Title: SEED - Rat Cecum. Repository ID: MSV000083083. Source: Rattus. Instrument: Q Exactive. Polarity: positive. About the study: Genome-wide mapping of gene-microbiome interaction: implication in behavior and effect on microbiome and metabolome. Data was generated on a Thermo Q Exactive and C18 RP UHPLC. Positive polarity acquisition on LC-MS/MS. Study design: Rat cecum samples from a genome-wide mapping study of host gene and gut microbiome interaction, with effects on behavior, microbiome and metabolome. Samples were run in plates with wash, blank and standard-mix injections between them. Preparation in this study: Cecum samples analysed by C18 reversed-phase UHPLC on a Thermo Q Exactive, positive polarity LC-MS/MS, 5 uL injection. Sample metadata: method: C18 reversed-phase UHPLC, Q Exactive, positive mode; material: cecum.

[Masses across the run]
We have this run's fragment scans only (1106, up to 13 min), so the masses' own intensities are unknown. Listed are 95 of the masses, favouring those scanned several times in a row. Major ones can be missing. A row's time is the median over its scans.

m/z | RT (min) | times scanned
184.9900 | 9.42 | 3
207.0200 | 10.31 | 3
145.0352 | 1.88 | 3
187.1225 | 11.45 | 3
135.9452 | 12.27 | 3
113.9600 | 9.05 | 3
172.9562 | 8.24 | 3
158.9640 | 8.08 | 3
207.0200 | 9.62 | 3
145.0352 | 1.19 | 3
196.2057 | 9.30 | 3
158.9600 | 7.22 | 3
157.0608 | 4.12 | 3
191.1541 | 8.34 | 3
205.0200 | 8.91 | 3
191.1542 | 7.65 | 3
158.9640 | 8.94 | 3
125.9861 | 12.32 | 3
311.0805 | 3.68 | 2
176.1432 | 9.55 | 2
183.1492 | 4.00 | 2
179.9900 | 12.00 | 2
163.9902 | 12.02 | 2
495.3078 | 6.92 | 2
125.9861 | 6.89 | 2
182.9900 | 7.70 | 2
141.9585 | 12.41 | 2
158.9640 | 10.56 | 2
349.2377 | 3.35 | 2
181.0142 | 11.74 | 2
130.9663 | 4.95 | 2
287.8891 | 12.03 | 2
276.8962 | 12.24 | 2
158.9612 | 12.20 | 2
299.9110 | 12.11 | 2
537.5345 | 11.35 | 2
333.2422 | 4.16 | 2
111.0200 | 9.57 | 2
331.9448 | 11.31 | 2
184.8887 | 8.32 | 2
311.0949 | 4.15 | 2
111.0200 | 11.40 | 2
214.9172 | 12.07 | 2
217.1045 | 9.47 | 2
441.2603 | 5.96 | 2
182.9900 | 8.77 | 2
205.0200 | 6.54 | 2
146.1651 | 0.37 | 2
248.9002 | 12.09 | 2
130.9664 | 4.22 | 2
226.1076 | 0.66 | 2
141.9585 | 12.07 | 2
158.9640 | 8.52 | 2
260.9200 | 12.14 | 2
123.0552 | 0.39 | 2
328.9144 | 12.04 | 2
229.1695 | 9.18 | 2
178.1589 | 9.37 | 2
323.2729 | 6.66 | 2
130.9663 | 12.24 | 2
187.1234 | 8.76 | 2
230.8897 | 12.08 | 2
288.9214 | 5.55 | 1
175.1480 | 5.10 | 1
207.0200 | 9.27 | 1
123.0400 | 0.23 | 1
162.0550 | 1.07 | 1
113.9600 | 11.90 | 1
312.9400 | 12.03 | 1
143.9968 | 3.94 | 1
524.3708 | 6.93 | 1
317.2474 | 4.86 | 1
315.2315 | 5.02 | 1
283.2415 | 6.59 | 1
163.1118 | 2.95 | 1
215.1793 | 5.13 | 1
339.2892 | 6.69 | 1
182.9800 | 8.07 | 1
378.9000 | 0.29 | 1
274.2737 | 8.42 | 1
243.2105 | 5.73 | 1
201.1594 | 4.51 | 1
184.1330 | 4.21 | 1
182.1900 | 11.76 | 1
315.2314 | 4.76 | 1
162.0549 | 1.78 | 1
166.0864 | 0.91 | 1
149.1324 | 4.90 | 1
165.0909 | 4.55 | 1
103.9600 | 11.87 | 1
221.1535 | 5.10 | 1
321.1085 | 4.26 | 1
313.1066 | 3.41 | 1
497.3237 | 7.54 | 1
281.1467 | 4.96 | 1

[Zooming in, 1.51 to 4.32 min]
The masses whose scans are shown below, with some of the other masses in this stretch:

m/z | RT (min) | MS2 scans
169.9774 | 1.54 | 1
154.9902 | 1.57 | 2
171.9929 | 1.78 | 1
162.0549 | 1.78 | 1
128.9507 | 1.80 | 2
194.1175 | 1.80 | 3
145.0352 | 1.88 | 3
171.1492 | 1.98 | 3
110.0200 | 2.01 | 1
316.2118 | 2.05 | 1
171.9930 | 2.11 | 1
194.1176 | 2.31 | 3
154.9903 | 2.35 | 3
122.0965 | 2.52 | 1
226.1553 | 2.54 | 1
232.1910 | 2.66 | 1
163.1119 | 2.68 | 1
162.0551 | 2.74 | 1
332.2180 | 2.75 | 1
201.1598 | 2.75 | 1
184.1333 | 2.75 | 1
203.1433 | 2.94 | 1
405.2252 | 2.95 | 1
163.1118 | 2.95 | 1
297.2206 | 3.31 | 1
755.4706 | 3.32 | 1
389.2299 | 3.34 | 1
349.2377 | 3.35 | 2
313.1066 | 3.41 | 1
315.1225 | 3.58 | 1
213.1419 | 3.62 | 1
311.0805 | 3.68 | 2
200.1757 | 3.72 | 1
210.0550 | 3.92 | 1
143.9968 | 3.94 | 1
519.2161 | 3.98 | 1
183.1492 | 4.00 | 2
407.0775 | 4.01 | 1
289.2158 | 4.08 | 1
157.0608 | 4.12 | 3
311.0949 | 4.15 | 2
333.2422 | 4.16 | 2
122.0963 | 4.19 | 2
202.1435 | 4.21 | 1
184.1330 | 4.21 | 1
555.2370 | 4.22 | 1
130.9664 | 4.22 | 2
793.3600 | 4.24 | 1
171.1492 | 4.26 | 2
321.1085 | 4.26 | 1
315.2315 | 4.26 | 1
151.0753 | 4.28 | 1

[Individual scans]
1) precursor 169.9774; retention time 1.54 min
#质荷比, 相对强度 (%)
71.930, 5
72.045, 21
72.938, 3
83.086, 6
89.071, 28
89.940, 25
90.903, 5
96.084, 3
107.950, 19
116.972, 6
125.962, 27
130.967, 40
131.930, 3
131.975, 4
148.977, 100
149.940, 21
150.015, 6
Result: Likely inorganic or metal-containing ion.

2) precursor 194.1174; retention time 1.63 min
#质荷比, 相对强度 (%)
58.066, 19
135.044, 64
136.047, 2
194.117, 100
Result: Tentatively (4-carboxyphenyl)methyl-trimethylazanium, C[N+](C)(C)Cc1ccc(C(=O)O)cc1 (C11H16NO2, [M]+).
Peaks: m/z 58.066 C3H8N+ (loss of C8H8O2); m/z 135.044 C8H7O2+ (loss of C3H9N); m/z 194.117 C11H16NO2+ (precursor)
Ranked candidates for C11H16NO2 [M]+: (4-carboxyphenyl)methyl-trimethylazanium, C[N+](C)(C)Cc1ccc(C(=O)O)cc1, p=0.58; (3-carboxyphenyl)methyl-trimethylazanium, C[N+](C)(C)Cc1cccc(C(=O)O)c1, p=0.06; something else, p=0.36

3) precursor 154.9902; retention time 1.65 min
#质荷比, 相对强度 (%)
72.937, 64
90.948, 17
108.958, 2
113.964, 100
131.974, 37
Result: Likely inorganic or metal-containing ion.

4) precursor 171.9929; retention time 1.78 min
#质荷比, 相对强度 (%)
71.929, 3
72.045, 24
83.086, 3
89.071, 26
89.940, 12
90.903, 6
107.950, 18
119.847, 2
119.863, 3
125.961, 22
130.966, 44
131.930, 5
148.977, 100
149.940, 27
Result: Likely inorganic or metal-containing ion.

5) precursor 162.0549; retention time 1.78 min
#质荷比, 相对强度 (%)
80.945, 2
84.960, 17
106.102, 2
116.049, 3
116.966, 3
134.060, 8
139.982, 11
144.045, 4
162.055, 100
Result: Ion formula probably C9H8NO2+.

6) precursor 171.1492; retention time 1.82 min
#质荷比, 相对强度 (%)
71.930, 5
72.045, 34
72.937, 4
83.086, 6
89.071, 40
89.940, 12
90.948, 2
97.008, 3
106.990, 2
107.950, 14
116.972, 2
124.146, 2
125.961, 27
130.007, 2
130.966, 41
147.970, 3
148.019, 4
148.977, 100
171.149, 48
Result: Ion formula probably C9H19N2O+. Much of the strong signal is not assigned to this ion.

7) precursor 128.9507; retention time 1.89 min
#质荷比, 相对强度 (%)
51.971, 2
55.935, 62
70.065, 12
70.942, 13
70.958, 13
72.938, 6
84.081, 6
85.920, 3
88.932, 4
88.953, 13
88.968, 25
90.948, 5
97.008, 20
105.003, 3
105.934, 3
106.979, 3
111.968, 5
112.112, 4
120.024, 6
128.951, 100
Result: Likely inorganic or metal-containing ion.

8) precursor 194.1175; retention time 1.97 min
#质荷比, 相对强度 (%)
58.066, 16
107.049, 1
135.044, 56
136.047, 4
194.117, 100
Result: Tentatively (4-carboxyphenyl)methyl-trimethylazanium, C[N+](C)(C)Cc1ccc(C(=O)O)cc1 (C11H16NO2, [M]+).
Peaks: m/z 58.066 C3H8N+ (loss of C8H8O2); m/z 135.044 C8H7O2+ (loss of C3H9N); m/z 194.117 C11H16NO2+ (precursor)
Ranked candidates for C11H16NO2 [M]+: (4-carboxyphenyl)methyl-trimethylazanium, C[N+](C)(C)Cc1ccc(C(=O)O)cc1, p=0.58; (3-carboxyphenyl)methyl-trimethylazanium, C[N+](C)(C)Cc1cccc(C(=O)O)c1, p=0.06; something else, p=0.36

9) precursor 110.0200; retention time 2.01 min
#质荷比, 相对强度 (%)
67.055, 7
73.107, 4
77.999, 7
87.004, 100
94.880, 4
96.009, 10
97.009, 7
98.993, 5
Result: Likely inorganic or metal-containing ion. This scan alone may not settle the call.

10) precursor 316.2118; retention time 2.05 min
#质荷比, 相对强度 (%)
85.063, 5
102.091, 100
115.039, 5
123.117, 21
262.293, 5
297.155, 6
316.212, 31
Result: Ion C16H30NO5+, likely [M+H]+ of C16H29NO5; structure open. Class: Fatty Acyls.
Peaks: m/z 102.091 C5H12NO+; m/z 115.039 C5H7O3+; m/z 123.117 C9H15+ (loss of C7H15NO5); m/z 316.212 C16H30NO5+ (precursor)
Ranked candidates for C16H29NO5 [M+H]+: COC(=O)CCC(=O)OCCN1C(C)(C)CC(O)CC1(C)C, p=0.11; CC1(C)CC(OC(=O)CCCC(=O)O)CC(C)(C)N1CCO (in silico), p=0.03; COC(=O)CCC(=O)OC1CC(C)(C)N(CCO)C(C)(C)C1 (in silico), p=0.03; something else, p=0.83

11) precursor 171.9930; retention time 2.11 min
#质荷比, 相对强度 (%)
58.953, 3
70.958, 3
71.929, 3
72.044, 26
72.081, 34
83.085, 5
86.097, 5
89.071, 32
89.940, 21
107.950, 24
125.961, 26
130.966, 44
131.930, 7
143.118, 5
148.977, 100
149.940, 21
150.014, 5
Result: Likely inorganic or metal-containing ion.

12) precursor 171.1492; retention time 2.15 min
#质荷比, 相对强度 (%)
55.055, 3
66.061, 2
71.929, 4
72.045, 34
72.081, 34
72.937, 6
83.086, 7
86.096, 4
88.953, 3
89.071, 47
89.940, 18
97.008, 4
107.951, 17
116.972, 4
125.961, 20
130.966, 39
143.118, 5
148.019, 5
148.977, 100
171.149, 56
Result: Ion formula probably C9H19N2O+. Much of the strong signal is not assigned to this ion.

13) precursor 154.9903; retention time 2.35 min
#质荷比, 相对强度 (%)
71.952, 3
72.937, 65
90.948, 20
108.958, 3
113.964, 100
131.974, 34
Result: Likely inorganic or metal-containing ion.

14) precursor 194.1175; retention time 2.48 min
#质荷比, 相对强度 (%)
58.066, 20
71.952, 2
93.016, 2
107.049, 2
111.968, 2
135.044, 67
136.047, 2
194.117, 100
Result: Tentatively (4-carboxyphenyl)methyl-trimethylazanium, C[N+](C)(C)Cc1ccc(C(=O)O)cc1 (C11H16NO2, [M]+).
Peaks: m/z 58.066 C3H8N+ (loss of C8H8O2); m/z 135.044 C8H7O2+ (loss of C3H9N); m/z 194.117 C11H16NO2+ (precursor)
Ranked candidates for C11H16NO2 [M]+: (4-carboxyphenyl)methyl-trimethylazanium, C[N+](C)(C)Cc1ccc(C(=O)O)cc1, p=0.58; (3-carboxyphenyl)methyl-trimethylazanium, C[N+](C)(C)Cc1cccc(C(=O)O)c1, p=0.06; something else, p=0.36

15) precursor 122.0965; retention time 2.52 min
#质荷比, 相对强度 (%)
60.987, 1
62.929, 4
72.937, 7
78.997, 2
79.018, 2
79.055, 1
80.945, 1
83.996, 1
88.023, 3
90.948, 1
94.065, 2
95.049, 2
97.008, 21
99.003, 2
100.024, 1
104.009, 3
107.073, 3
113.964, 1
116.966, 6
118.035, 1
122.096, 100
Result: The ion is C8H12N+. This scan alone may not settle the call.

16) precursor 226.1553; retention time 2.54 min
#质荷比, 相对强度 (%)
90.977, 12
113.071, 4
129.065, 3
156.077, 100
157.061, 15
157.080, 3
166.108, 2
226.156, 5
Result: Ion C11H20N3O2+, likely [M+H]+ of C11H19N3O2; structure open. This scan alone may not settle the call.
Peaks: m/z 113.071 C5H9N2O+ (loss of C6H11NO); m/z 156.077 C6H10N3O2+ (loss of C5H10); m/z 226.156 C11H20N3O2+ (precursor)
Ranked candidates for C11H19N3O2 [M+H]+: CCCC(C)C1(CC)C(=N)NC(O)=NC1=O, p=0.31; something else, p=0.69

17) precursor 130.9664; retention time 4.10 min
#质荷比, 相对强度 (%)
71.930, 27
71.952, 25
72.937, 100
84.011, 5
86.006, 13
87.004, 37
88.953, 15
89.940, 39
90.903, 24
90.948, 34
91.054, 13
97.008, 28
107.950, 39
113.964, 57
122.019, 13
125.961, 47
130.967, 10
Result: Reads as iron adduct ion (FeC2H5NO2+).

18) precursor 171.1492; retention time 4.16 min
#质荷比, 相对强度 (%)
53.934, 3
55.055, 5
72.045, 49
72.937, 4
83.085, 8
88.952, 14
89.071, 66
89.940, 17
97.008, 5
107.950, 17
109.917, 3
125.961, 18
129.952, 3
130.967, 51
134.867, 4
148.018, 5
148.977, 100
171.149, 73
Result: Ion formula probably C9H19N2O+. Much of the strong signal is not assigned to this ion.

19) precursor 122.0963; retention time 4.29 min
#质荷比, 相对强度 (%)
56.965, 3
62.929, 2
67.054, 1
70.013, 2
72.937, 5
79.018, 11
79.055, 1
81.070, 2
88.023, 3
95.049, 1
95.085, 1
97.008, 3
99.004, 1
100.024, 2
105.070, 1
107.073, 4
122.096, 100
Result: The ion is C8H12N+. This scan alone may not settle the call.

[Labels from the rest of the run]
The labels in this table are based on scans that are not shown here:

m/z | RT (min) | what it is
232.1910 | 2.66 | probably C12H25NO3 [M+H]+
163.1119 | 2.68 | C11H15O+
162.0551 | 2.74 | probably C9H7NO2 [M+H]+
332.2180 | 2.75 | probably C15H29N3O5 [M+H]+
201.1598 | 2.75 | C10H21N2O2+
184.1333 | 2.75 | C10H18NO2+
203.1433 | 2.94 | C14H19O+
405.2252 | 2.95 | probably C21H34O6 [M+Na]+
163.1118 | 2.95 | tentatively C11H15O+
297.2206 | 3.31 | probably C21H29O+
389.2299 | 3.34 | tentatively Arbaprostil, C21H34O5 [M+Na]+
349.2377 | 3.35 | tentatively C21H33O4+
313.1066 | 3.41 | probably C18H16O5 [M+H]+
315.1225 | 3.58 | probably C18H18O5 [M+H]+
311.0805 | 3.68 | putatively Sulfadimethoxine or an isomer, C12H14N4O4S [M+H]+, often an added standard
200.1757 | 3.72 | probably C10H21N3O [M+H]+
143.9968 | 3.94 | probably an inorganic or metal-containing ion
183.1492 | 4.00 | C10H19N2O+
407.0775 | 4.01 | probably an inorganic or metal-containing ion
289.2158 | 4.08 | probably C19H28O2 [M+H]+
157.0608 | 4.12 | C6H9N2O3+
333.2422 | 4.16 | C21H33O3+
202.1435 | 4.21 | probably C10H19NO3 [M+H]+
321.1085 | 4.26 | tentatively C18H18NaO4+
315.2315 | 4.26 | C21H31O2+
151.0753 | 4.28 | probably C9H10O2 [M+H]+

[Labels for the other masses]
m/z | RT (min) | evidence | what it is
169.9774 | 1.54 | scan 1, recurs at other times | probably an inorganic or metal-containing ion (perhaps background, or a peak's tail)
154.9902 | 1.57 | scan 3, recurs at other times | probably an inorganic or metal-containing ion (perhaps background, or a peak's tail)
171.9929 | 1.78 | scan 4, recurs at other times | probably an inorganic or metal-containing ion (perhaps background, or a peak's tail)
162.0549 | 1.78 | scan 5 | tentatively C9H8NO2+
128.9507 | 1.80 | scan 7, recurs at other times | probably an inorganic or metal-containing ion (perhaps background, or a peak's tail)
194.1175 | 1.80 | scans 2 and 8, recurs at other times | tentatively (4-carboxyphenyl)methyl-trimethylazanium, C11H16NO2 [M]+, usually a lab contaminant (perhaps background, or a peak's tail)
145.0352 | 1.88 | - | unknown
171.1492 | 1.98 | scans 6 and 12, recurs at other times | tentatively C9H19N2O+ (the spectrum may be mixed) (perhaps background, or a peak's tail)
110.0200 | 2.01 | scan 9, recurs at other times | probably an inorganic or metal-containing ion (perhaps background, or a peak's tail)
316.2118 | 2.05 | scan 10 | probably C16H29NO5 [M+H]+
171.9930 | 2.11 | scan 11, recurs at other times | probably an inorganic or metal-containing ion (perhaps background, or a peak's tail)
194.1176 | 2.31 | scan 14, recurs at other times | tentatively (4-carboxyphenyl)methyl-trimethylazanium, C11H16NO2 [M]+, usually a lab contaminant (perhaps background, or a peak's tail)
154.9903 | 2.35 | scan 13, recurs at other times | probably an inorganic or metal-containing ion (perhaps background, or a peak's tail)
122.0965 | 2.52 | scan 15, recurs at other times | probably C8H12N+ (perhaps background, or a peak's tail)
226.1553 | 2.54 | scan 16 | probably C11H19N3O2 [M+H]+
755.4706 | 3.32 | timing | probably [2M+Na]+ of the molecule that gives 389.2299 (tentatively Arbaprostil)
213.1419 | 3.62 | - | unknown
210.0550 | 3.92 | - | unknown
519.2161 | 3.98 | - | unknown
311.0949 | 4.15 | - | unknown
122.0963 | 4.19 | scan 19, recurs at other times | probably C8H12N+ (perhaps background, or a peak's tail)
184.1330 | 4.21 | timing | probably [M+H-H2O]+ of the molecule that gives 202.1435 (C10H19NO3)
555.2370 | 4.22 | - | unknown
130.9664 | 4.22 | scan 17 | probably an iron adduct ion
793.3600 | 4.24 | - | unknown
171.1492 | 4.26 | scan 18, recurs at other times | tentatively C9H19N2O+ (the spectrum may be mixed) (perhaps background, or a peak's tail)

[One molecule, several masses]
- At 3.34 min, 2 masses probably come from one molecule, tentatively Arbaprostil (C21H34O5): 389.2299 [M+Na]+ and 755.4706 [2M+Na]+.
- At 4.21 min, 2 masses probably come from one molecule, C10H19NO3: 202.1435 [M+H]+ and 184.1330 [M+H-H2O]+.